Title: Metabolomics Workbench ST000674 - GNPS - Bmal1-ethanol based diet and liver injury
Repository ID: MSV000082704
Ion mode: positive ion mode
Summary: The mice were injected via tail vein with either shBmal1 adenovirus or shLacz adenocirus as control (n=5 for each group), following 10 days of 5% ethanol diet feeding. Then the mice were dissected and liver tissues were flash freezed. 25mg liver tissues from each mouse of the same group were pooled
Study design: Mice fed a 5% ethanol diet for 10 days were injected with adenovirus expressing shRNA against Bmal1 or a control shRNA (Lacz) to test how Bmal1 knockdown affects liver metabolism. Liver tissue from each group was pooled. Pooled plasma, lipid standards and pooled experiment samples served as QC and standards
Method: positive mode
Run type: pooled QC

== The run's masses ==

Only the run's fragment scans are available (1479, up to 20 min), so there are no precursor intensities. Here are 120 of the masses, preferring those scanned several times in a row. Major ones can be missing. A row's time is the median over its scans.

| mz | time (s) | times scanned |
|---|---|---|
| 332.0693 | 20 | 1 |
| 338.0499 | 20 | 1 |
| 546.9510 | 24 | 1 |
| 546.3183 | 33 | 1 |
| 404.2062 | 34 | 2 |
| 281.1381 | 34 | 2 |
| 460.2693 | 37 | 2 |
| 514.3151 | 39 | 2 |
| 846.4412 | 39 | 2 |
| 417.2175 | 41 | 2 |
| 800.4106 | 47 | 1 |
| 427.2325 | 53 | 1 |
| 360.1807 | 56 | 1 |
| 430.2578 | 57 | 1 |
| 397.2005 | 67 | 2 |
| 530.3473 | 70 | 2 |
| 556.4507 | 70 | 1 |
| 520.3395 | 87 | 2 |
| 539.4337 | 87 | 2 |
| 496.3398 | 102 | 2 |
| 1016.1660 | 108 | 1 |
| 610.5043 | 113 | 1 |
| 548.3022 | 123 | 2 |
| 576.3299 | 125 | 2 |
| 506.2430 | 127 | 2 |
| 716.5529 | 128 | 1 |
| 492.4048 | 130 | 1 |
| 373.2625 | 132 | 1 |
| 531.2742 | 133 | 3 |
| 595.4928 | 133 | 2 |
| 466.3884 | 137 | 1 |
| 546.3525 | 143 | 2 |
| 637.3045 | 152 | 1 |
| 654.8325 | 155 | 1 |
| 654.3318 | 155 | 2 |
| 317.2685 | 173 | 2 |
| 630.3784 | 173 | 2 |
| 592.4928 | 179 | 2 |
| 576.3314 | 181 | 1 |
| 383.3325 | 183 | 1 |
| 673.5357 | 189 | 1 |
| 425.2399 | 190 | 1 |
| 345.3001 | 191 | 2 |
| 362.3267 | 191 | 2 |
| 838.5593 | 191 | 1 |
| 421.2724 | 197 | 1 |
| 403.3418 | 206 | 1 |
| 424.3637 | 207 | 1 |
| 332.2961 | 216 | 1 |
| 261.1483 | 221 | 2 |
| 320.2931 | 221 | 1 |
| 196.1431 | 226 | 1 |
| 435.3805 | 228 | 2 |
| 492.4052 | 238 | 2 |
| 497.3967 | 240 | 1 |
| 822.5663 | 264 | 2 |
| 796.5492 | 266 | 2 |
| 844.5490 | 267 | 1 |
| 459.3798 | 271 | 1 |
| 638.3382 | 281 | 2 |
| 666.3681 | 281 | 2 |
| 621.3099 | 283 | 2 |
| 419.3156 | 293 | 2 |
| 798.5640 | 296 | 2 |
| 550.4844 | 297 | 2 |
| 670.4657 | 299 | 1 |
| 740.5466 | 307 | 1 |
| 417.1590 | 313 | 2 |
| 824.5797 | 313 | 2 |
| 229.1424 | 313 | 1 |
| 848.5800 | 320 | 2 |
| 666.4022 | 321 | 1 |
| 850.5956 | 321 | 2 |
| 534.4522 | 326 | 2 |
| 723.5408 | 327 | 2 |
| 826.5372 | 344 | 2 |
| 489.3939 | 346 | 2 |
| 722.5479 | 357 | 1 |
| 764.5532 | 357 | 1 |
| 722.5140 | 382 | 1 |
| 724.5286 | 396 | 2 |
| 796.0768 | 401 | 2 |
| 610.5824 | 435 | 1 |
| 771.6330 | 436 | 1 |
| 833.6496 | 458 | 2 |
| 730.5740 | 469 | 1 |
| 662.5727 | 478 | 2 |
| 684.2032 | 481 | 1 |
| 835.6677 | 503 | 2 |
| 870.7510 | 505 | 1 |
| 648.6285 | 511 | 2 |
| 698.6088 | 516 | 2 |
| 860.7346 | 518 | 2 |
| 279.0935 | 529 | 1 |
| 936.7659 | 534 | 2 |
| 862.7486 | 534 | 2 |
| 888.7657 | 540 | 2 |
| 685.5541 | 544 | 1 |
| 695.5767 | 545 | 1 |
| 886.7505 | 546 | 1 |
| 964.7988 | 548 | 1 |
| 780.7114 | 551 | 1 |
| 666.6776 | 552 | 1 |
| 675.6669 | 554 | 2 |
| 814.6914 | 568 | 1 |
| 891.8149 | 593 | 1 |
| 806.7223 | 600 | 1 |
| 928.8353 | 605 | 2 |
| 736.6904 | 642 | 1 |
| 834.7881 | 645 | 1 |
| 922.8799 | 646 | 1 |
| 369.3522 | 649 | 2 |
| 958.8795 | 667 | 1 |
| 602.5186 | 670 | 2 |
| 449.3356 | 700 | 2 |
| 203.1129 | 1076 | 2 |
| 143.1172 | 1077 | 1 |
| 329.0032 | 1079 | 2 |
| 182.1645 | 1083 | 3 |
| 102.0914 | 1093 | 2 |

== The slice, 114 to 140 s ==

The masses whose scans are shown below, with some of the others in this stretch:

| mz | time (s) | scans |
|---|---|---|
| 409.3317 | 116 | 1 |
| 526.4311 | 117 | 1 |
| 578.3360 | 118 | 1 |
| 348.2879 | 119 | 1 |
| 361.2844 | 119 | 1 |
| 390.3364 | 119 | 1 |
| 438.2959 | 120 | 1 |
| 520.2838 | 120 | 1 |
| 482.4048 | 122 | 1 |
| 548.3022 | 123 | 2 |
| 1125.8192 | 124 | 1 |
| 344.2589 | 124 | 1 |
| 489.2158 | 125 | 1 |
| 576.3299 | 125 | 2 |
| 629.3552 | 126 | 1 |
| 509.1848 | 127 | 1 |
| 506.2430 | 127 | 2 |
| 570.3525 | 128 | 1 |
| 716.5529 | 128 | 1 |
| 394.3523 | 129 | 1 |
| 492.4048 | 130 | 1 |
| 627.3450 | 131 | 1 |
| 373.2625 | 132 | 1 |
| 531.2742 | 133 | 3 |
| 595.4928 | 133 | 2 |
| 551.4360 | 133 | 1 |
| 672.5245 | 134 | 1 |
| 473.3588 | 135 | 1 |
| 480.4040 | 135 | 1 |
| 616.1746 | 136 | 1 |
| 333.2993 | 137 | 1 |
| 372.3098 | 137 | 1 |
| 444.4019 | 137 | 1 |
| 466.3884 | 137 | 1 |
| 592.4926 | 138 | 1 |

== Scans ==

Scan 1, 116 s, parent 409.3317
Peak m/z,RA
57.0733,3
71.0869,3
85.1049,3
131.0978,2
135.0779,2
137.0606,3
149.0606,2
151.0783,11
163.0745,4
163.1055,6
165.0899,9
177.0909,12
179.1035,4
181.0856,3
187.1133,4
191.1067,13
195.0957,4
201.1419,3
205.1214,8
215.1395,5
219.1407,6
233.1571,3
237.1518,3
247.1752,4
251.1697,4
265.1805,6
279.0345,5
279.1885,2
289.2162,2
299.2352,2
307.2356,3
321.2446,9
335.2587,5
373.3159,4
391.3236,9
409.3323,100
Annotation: Mass differences fit H2O to 391.3236. By mass alone: 71.0869 C5H11+. No confident formula. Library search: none.

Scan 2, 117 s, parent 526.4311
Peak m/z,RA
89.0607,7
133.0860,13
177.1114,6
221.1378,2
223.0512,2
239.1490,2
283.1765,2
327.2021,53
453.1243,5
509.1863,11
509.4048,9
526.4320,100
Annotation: C27H60NO8+; most likely C27H56O8 as [M+NH4]+. No structure assigned. Estimated probability 0.92. Class: Organooxygen compounds.
Annotated peaks: 283.1765 C12H27O7+; 327.2021 C14H31O8+; 509.4048 C27H57O8+ loss of NH3; 526.4320 C27H60NO8+ precursor

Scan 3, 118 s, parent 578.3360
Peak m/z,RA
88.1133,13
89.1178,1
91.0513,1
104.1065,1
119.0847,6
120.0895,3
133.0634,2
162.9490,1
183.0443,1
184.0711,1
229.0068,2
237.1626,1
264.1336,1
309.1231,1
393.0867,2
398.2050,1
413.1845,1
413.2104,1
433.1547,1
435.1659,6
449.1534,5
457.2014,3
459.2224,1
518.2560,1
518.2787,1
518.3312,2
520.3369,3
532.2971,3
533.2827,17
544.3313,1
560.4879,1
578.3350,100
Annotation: Mass differences fit C2H6O to 532.2971. By mass alone: 104.1065 C5H14NO+, 88.1133 C5H14N+. No confident formula. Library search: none.

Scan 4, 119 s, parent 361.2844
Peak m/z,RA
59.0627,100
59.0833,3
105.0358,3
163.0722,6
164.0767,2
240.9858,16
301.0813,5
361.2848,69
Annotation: Ion formula probably C22H37N2O2+. Another ion of the same compound would help confirm this. Some main peaks are unassigned, so the spectrum may be mixed.

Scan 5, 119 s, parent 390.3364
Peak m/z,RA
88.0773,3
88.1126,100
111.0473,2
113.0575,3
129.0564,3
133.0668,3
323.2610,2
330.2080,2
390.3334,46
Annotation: Ion formula probably C25H44NO2+. Estimated probability 0.56.
Annotated peaks: 88.1126 C5H14N+; 390.3334 C25H44NO2+ precursor

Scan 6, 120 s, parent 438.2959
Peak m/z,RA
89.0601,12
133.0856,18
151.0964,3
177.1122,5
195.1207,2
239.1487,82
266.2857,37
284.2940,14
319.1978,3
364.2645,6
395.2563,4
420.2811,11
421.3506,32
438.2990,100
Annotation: Ion formula probably C21H45NO6P+.

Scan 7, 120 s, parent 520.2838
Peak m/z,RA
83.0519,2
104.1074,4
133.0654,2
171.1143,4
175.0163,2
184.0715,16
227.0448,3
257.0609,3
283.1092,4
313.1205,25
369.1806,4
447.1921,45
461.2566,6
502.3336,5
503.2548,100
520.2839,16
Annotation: Formula candidates: C30H38N3O5+ 0.14. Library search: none.

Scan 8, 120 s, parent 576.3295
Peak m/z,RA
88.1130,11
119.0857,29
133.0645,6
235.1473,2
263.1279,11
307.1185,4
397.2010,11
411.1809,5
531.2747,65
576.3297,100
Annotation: Mass differences fit C2H7N to 531.2747. By mass alone: 119.0857 C9H11+, 88.1130 C5H14N+. Formula candidates: C28H51NO9P+ 0.36. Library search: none.

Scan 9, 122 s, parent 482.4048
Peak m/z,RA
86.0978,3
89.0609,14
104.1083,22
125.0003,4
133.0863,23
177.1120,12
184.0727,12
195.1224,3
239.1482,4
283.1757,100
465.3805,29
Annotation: Ion formula C25H56NO7+; adduct and structure open. Estimated probability 0.98. Class: Organooxygen compounds.
Annotated peaks: 283.1757 C12H27O7+; 465.3805 C25H53O7+ loss of NH3

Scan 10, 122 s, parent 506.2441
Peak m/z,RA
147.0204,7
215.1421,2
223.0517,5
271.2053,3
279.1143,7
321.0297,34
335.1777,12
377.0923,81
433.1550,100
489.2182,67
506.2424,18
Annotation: C23H42NO7P2+; most likely C23H38O7P2 as [M+NH4]+. No structure assigned. Estimated probability 0.81.
Annotated peaks: 147.0204 C5H8O3P+; 321.0297 C11H15O7P2+; 377.0923 C15H23O7P2+; 433.1550 C19H31O7P2+ loss of C4H11N; 489.2182 C23H39O7P2+ loss of NH3; 506.2424 C23H42NO7P2+ precursor
Candidates for C23H38O7P2 [M+NH4]+, with the chance of each: CC(C)(C)c1cc(C(C)(C)C)c(OP2OCC3(CO2)COP(=O)(O)OC3)c(C(C)(C)C)c1 (in silico), p=18%; not listed, p=82%

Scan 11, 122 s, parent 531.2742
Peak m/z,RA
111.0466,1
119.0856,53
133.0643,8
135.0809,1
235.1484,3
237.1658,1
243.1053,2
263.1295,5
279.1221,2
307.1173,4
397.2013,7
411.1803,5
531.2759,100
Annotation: Ion formula probably C33H39O6+. Another ion of the same compound would help confirm this. Estimated probability 0.67.
Annotated peaks: 119.0856 C9H11+; 133.0643 C9H9O+; 235.1484 C18H19+; 263.1295 C15H19O4+; 307.1173 C16H19O6+; 397.2013 C24H29O5+; 411.1803 C24H27O6+; 531.2759 C33H39O6+ precursor

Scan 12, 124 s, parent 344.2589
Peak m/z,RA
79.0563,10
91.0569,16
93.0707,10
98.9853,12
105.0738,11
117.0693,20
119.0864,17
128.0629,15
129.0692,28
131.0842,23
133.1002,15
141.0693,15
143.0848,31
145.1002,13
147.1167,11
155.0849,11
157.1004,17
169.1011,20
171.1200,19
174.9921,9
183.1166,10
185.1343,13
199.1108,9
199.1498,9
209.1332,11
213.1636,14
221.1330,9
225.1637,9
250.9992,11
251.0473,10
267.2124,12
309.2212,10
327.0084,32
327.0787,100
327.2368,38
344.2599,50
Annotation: Ion formula C22H34NO2+; adduct and structure open.

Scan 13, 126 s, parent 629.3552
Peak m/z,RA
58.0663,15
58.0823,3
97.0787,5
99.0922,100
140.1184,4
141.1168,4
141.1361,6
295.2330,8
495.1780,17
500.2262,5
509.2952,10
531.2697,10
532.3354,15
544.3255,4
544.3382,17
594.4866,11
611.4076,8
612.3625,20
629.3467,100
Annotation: By mass alone: 99.0922 C5H11N2+, 58.0663 C3H8N+. No confident formula. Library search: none.

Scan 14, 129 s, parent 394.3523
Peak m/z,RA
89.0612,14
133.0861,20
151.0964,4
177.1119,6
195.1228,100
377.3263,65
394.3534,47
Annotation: C21H48NO5+; most likely C21H44O5 as [M+NH4]+. No structure assigned. Estimated probability 0.95. Class: Organooxygen compounds.
Annotated peaks: 195.1228 C8H19O5+; 377.3263 C21H45O5+ loss of NH3; 394.3534 C21H48NO5+ precursor
Candidates for C21H44O5 [M+NH4]+, with the chance of each: 2-[2-[2-(2-tridecoxyethoxy)ethoxy]ethoxy]ethanol, CCCCCCCCCCCCCOCCOCCOCCOCCO, p=26%; 2-[2-[2-[2-(11-methyldodecoxy)ethoxy]ethoxy]ethoxy]ethanol, CC(C)CCCCCCCCCCOCCOCCOCCOCCO, p=3%; not listed, p=71%

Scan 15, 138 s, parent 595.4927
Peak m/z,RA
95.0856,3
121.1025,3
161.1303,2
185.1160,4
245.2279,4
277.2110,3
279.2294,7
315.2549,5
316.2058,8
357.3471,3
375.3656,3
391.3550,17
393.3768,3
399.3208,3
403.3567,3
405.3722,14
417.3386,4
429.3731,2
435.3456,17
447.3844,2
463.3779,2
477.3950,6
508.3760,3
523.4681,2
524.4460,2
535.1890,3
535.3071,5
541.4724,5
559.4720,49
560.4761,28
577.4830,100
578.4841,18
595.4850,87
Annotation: C36H67O6+; most likely C36H66O6 as [M+H]+. No structure assigned. Estimated probability 0.85.
Annotated peaks: 315.2549 C18H35O4+; 405.3722 C27H49O2+; 435.3456 C27H47O4+; 477.3950 C30H53O4+; 559.4720 C36H63O4+ loss of 2 H2O; 577.4830 C36H65O5+ loss of H2O

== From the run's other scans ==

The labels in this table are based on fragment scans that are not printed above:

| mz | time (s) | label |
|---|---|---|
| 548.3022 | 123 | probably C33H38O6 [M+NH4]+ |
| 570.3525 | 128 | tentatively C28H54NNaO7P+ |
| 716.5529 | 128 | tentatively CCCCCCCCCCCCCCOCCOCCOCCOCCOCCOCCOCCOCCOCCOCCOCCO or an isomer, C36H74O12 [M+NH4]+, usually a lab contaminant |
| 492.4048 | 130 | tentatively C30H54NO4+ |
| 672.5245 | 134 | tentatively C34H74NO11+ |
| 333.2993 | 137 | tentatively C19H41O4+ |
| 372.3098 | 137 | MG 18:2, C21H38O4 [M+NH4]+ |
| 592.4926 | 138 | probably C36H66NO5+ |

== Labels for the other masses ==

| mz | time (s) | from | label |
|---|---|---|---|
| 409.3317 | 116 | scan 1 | unknown |
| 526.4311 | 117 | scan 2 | probably C27H56O8 [M+NH4]+ |
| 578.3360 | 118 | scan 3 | unknown |
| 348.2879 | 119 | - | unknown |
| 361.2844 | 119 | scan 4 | tentatively C22H37N2O2+ (the spectrum may be mixed) |
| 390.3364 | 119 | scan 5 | tentatively C25H44NO2+ |
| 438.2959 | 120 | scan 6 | tentatively C21H45NO6P+ |
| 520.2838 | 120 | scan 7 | unknown |
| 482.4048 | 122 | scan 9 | C25H56NO7+ |
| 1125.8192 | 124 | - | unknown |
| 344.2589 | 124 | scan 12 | probably C22H34NO2+ |
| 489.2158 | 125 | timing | probably [M+H]+ of the molecule that gives 506.2430 (C23H38O7P2) |
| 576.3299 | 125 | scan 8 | unknown |
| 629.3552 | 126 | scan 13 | unknown |
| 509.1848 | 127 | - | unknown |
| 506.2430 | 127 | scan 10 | probably C23H38O7P2 [M+NH4]+ |
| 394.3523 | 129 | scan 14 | probably C21H44O5 [M+NH4]+ |
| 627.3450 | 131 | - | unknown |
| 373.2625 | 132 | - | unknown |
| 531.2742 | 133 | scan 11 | tentatively C33H39O6+ |
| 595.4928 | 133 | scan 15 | probably C36H66O6 [M+H]+ |
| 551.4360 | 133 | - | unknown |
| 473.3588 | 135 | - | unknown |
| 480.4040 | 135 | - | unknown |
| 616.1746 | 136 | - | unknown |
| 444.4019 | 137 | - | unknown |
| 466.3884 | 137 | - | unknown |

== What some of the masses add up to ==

- At 127 s, 2 masses probably come from one molecule, C23H38O7P2: 506.2430 [M+NH4]+ and 489.2158 [M+H]+.